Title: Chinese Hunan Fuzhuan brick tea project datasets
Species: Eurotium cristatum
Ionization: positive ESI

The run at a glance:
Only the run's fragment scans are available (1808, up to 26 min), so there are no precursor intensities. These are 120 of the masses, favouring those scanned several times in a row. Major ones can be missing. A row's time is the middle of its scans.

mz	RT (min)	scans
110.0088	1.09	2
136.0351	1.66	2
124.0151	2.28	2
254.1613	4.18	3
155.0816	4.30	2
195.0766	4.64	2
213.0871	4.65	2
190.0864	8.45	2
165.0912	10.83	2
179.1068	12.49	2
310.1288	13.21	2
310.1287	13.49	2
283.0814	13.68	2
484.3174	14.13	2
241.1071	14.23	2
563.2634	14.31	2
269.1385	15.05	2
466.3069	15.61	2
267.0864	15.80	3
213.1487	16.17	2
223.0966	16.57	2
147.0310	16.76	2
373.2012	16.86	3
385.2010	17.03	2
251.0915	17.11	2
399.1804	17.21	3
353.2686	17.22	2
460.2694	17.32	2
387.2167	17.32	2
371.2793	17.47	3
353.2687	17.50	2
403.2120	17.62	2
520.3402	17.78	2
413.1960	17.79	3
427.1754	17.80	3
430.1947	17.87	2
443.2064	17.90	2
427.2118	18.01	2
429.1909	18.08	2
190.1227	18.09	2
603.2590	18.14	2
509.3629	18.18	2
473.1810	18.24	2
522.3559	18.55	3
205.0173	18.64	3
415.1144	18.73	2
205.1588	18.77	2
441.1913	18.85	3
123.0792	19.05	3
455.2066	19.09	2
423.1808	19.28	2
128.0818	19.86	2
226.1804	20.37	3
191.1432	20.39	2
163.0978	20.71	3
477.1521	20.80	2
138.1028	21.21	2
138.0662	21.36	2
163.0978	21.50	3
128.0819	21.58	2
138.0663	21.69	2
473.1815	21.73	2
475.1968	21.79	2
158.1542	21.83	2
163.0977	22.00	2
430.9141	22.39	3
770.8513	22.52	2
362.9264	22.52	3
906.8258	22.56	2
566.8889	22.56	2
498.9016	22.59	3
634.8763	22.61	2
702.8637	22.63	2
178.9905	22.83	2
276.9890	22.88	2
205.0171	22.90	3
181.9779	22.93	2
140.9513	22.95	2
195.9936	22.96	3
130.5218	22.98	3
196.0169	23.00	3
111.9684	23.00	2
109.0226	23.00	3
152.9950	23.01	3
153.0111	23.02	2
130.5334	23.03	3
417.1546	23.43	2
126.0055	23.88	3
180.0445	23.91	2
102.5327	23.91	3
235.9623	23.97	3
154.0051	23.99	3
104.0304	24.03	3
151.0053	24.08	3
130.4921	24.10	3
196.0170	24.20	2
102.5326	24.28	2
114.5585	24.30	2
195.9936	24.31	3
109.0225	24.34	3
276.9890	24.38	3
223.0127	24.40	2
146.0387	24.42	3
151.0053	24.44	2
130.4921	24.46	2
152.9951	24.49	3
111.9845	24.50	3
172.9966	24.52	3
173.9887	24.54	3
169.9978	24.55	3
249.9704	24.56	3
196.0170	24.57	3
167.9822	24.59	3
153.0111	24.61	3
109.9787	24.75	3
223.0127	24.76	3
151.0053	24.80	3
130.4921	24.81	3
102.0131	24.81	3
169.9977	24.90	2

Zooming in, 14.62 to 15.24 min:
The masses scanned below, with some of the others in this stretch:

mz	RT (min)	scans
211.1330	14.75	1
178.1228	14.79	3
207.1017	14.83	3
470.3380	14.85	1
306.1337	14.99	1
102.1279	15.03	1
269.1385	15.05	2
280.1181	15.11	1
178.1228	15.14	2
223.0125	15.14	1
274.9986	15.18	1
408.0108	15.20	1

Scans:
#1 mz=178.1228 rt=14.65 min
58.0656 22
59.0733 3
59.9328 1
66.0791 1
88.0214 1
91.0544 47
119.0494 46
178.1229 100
Composition C11H16NO+; not identified further. Confidence 1.00. Likely class: Benzene and substituted derivatives.
Peaks: m/z 178.1229 C11H16NO+ (precursor); m/z 119.0494 C8H7O+ (loss of C3H9N); m/z 91.0544 C7H7+ (loss of C4H9NO); m/z 58.0656 C3H8N+
Ranked candidates for C11H16NO [M]+: (3-formylphenyl)methyl-trimethylazanium, C[N+](C)(C)Cc1cccc(C=O)c1, p=28%; (2-formylphenyl)methyl-trimethylazanium, C[N+](C)(C)Cc1ccccc1C=O, p=27%; trimethyl(phenacyl)azanium, C[N+](C)(C)CC(=O)c1ccccc1, p=16%; (4-formylphenyl)methyl-trimethylazanium, C[N+](C)(C)Cc1ccc(C=O)cc1, p=4%; something else, p=25%

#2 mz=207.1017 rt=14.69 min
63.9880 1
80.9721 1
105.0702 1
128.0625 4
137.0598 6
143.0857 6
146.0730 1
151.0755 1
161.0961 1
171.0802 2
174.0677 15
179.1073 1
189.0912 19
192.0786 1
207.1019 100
Level 3: related to the [M+H]+ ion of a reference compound, COc1ccc(C=CC(C)=O)cc1, with +CH2O (+30.0106 Da). 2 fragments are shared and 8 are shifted. Formula C12H14O3, [M+H]+. The link is tentative.
Peaks: m/z 207.1019 C12H15O3+ (precursor); m/z 189.0912 C12H13O2+ (loss of H2O); m/z 179.1073 C11H15O2+ (loss of CO); m/z 174.0677 C11H10O2+•; m/z 161.0961 C11H13O+ (loss of CH2O2); m/z 151.0755 C9H11O2+ (loss of C3H4O); m/z 137.0598 C8H9O2+ (loss of C4H6O); m/z 128.0625 C10H8+•; m/z 105.0702 C8H9+

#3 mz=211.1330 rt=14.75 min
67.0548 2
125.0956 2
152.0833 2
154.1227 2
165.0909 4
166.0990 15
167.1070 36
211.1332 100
Ion C12H19O3+, likely [M+H]+ of C12H18O3; structure open. Confidence 0.98. Likely class: Pyrans.
Peaks: m/z 211.1332 C12H19O3+ (precursor); m/z 167.1070 C10H15O2+ (loss of C2H4O); m/z 166.0990 C10H14O2+•; m/z 165.0909 C10H13O2+ (loss of C2H6O); m/z 125.0956 C8H13O+ (loss of C4H6O2); m/z 67.0548 C5H7+

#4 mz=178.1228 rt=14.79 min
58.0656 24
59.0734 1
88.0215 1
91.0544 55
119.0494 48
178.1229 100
Composition C11H16NO+; not identified further. Confidence 1.00. Likely class: Benzene and substituted derivatives.
Peaks: m/z 178.1229 C11H16NO+ (precursor); m/z 119.0494 C8H7O+ (loss of C3H9N); m/z 91.0544 C7H7+ (loss of C4H9NO); m/z 58.0656 C3H8N+
Ranked candidates for C11H16NO [M]+: (3-formylphenyl)methyl-trimethylazanium, C[N+](C)(C)Cc1cccc(C=O)c1, p=28%; (2-formylphenyl)methyl-trimethylazanium, C[N+](C)(C)Cc1ccccc1C=O, p=27%; trimethyl(phenacyl)azanium, C[N+](C)(C)CC(=O)c1ccccc1, p=16%; (4-formylphenyl)methyl-trimethylazanium, C[N+](C)(C)Cc1ccc(C=O)cc1, p=4%; something else, p=25%

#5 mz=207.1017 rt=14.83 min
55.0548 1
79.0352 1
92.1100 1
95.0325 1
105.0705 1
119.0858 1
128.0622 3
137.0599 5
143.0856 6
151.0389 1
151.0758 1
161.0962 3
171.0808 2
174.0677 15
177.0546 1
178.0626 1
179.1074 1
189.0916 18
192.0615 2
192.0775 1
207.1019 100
Ion C12H15O3+, likely [M+H]+ of C12H14O3; structure open. Confidence 0.97.
Peaks: m/z 207.1019 C12H15O3+ (precursor); m/z 189.0916 C12H13O2+ (loss of H2O); m/z 179.1074 C11H15O2+ (loss of CO); m/z 177.0546 C10H9O3+ (loss of C2H6); m/z 174.0677 C11H10O2+•; m/z 171.0808 C12H11O+ (loss of 2 H2O); m/z 161.0962 C11H13O+ (loss of CH2O2); m/z 151.0758 C9H11O2+ (loss of C3H4O); m/z 151.0389 C8H7O3+ (loss of C4H8); m/z 143.0856 C11H11+ (loss of CH2O2 + H2O); m/z 137.0599 C8H9O2+ (loss of C4H6O); m/z 128.0622 C10H8+•; m/z 119.0858 C9H11+ (loss of C3H4O3); m/z 105.0705 C8H9+
Ranked candidates for C12H14O3 [M+H]+: 7,8-dihydroxy-4,5-dimethyl-3,4-dihydro-2H-naphthalen-1-one, Cc1cc(O)c(O)c2c1C(C)CCC2=O, p=24%; something else, p=76%

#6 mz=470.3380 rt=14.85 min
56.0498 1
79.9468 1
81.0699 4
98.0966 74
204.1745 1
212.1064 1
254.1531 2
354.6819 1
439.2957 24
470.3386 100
Ion C28H44N3O3+, likely [M+H]+ of C28H43N3O3; structure open. Confidence 0.76.
Peaks: m/z 470.3386 C28H44N3O3+ (precursor); m/z 439.2957 C27H39N2O3+ (loss of CH5N); m/z 98.0966 C6H12N+; m/z 81.0699 C6H9+

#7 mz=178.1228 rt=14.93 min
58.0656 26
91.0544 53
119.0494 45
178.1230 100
Composition C11H16NO+; not identified further. Confidence 1.00. Likely class: Benzene and substituted derivatives.
Peaks: m/z 178.1230 C11H16NO+ (precursor); m/z 119.0494 C8H7O+ (loss of C3H9N); m/z 91.0544 C7H7+ (loss of C4H9NO); m/z 58.0656 C3H8N+
Ranked candidates for C11H16NO [M]+: (3-formylphenyl)methyl-trimethylazanium, C[N+](C)(C)Cc1cccc(C=O)c1, p=27%; (2-formylphenyl)methyl-trimethylazanium, C[N+](C)(C)Cc1ccccc1C=O, p=27%; trimethyl(phenacyl)azanium, C[N+](C)(C)CC(=O)c1ccccc1, p=16%; (4-formylphenyl)methyl-trimethylazanium, C[N+](C)(C)Cc1ccc(C=O)cc1, p=4%; something else, p=26%

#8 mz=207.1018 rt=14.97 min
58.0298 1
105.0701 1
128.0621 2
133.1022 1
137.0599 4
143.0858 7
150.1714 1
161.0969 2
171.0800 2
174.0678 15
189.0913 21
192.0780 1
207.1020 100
Composition C12H15O3+; not identified further. Confidence 1.00.
Peaks: m/z 207.1020 C12H15O3+ (precursor); m/z 189.0913 C12H13O2+ (loss of H2O); m/z 174.0678 C11H10O2+•; m/z 171.0800 C12H11O+ (loss of 2 H2O); m/z 161.0969 C11H13O+ (loss of CH2O2); m/z 143.0858 C11H11+ (loss of CH2O2 + H2O); m/z 137.0599 C8H9O2+ (loss of C4H6O); m/z 133.1022 C10H13+ (loss of C2H2O3); m/z 105.0701 C8H9+

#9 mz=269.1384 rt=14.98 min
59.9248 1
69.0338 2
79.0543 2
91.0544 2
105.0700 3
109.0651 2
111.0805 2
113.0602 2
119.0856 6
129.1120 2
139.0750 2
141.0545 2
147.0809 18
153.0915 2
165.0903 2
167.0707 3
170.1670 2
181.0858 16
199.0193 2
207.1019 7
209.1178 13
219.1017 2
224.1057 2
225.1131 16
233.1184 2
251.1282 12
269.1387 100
Ion C14H21O5+, likely [M+H]+ of C14H20O5; structure open. Confidence 0.94.
Peaks: m/z 269.1387 C14H21O5+ (precursor); m/z 251.1282 C14H19O4+ (loss of H2O); m/z 233.1184 C14H17O3+ (loss of 2 H2O); m/z 225.1131 C12H17O4+ (loss of C2H4O); m/z 224.1057 C12H16O4+•; m/z 219.1017 C13H15O3+; m/z 209.1178 C12H17O3+ (loss of C2H4O2); m/z 207.1019 C12H15O3+ (loss of C2H6O2); m/z 181.0858 C10H13O3+ (loss of C4H8O2); m/z 167.0707 C9H11O3+; m/z 153.0915 C9H13O2+; m/z 147.0809 C10H11O+; m/z 141.0545 C7H9O3+; m/z 139.0750 C8H11O2+; m/z 119.0856 C9H11+; m/z 113.0602 C6H9O2+; m/z 111.0805 C7H11O+; m/z 109.0651 C7H9O+; m/z 105.0700 C8H9+; m/z 91.0544 C7H7+; m/z 79.0543 C6H7+; m/z 69.0338 C4H5O+
Ranked candidates for C14H20O5 [M+H]+: COc1cc(C(C)=CC(C)(O)C(C)O)oc(=O)c1C, p=18%; something else, p=82%

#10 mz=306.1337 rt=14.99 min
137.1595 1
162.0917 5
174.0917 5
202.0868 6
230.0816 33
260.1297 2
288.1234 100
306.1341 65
Ion C16H20NO5+, likely [M+H]+ of C16H19NO5; structure open. Confidence 0.86.
Peaks: m/z 306.1341 C16H20NO5+ (precursor); m/z 288.1234 C16H18NO4+ (loss of H2O); m/z 230.0816 C13H12NO3+ (loss of C3H8O2); m/z 202.0868 C12H12NO2+; m/z 174.0917 C11H12NO+; m/z 162.0917 C10H12NO+
Ranked candidates for C16H19NO5 [M+H]+: zanthodioline, COc1cccc2c3c(c(=O)n(C)c12)C(O)C(O)C(C)(C)O3, p=14%; something else, p=86%

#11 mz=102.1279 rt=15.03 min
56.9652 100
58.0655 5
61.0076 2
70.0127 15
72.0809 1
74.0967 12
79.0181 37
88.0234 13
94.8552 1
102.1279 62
Tentative composition C6H16N+. This spectrum alone may not be enough to confirm it. Much of the strong signal is not assigned to this ion.

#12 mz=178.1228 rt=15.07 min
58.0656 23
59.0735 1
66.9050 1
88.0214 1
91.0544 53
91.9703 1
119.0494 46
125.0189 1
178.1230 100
Composition C11H16NO+; not identified further. Confidence 1.00. Likely class: Benzene and substituted derivatives.
Peaks: m/z 178.1230 C11H16NO+ (precursor); m/z 119.0494 C8H7O+ (loss of C3H9N); m/z 91.0544 C7H7+ (loss of C4H9NO); m/z 58.0656 C3H8N+
Ranked candidates for C11H16NO [M]+: (3-formylphenyl)methyl-trimethylazanium, C[N+](C)(C)Cc1cccc(C=O)c1, p=27%; (2-formylphenyl)methyl-trimethylazanium, C[N+](C)(C)Cc1ccccc1C=O, p=27%; trimethyl(phenacyl)azanium, C[N+](C)(C)CC(=O)c1ccccc1, p=16%; (4-formylphenyl)methyl-trimethylazanium, C[N+](C)(C)Cc1ccc(C=O)cc1, p=4%; something else, p=26%

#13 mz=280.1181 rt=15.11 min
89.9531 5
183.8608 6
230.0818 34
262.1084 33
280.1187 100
Ion C14H18NO5+, likely [M+H]+ of C14H17NO5; structure open. Confidence 0.83.
Peaks: m/z 280.1187 C14H18NO5+ (precursor); m/z 262.1084 C14H16NO4+ (loss of H2O); m/z 230.0818 C13H12NO3+

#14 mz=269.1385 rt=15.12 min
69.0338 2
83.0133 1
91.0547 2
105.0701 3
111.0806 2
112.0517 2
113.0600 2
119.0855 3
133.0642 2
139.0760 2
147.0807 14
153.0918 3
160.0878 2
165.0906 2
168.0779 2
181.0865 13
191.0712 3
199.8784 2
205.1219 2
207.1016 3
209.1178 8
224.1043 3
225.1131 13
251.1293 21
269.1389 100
Ion C14H21O5+, likely [M+H]+ of C14H20O5; structure open. Confidence 0.97. Likely class: Pyrans.
Peaks: m/z 269.1389 C14H21O5+ (precursor); m/z 251.1293 C14H19O4+ (loss of H2O); m/z 225.1131 C12H17O4+ (loss of C2H4O); m/z 224.1043 C12H16O4+•; m/z 209.1178 C12H17O3+ (loss of C2H4O2); m/z 207.1016 C12H15O3+ (loss of C2H6O2); m/z 205.1219 C13H17O2+ (loss of CH2O2 + H2O); m/z 191.0712 C11H11O3+; m/z 181.0865 C10H13O3+ (loss of C4H8O2); m/z 165.0906 C10H13O2+; m/z 153.0918 C9H13O2+; m/z 147.0807 C10H11O+; m/z 139.0760 C8H11O2+; m/z 133.0642 C9H9O+; m/z 119.0855 C9H11+; m/z 113.0600 C6H9O2+; m/z 111.0806 C7H11O+; m/z 105.0701 C8H9+; m/z 91.0547 C7H7+; m/z 83.0133 C4H3O2+; m/z 69.0338 C4H5O+
Ranked candidates for C14H20O5 [M+H]+: COc1cc(C(C)=CC(C)(O)C(C)O)oc(=O)c1C, p=17%; COc1c(C)c(C=CC(C)(O)C(C)O)oc(=O)c1C (in silico), p=8%; COc1oc(C=CC(C)(O)C(C)O)c(C)c(=O)c1C (in silico), p=3%; something else, p=72%

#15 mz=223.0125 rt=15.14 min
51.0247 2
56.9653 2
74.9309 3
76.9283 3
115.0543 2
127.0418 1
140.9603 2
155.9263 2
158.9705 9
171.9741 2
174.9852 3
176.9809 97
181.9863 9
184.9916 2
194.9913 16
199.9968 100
Likely metal adduct ion. Confidence 0.66.

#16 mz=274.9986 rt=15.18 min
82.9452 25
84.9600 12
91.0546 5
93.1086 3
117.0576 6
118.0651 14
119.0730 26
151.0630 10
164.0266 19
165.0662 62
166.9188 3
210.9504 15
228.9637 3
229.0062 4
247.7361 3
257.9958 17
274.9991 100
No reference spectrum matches. Candidate ion formulas, none certain: C10H9Cl2N2O3+ 0.56. The first would be C10H8Cl2N2O3 as [M+H]+. Assuming C10H9Cl2N2O3+: fragments: 165.0662 C8H9N2O2+, 164.0266 C9H7ClN+, 118.0651 C8H8N+, 91.0546 C7H7+, 84.9600 CH3Cl2+, 82.9452 CHCl2+.

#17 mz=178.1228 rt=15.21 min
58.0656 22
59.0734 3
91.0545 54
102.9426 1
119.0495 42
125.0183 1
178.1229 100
Composition C11H16NO+; not identified further. Confidence 1.00.
Peaks: m/z 178.1229 C11H16NO+ (precursor); m/z 119.0495 C8H7O+ (loss of C3H9N); m/z 91.0545 C7H7+ (loss of C4H9NO); m/z 58.0656 C3H8N+
Ranked candidates for C11H16NO [M]+: (3-formylphenyl)methyl-trimethylazanium, C[N+](C)(C)Cc1cccc(C=O)c1, p=27%; (2-formylphenyl)methyl-trimethylazanium, C[N+](C)(C)Cc1ccccc1C=O, p=27%; trimethyl(phenacyl)azanium, C[N+](C)(C)CC(=O)c1ccccc1, p=16%; (4-formylphenyl)methyl-trimethylazanium, C[N+](C)(C)Cc1ccc(C=O)cc1, p=4%; something else, p=26%

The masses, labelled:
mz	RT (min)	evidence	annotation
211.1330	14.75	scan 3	probably C12H18O3 [M+H]+
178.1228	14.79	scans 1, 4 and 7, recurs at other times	C11H16NO+ (perhaps background, or a peak's tail)
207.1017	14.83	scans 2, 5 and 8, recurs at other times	probably C12H14O3 [M+H]+ (perhaps background, or a peak's tail)
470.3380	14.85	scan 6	probably C28H43N3O3 [M+H]+
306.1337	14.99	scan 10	probably C16H19NO5 [M+H]+
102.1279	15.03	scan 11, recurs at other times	tentatively C6H16N+ (the spectrum may be mixed) (perhaps background, or a peak's tail)
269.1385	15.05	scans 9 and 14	probably C14H20O5 [M+H]+
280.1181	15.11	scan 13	probably C14H17NO5 [M+H]+
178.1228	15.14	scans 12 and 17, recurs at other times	C11H16NO+ (perhaps background, or a peak's tail)
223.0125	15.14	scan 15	probably a metal adduct ion
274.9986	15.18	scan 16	unassigned
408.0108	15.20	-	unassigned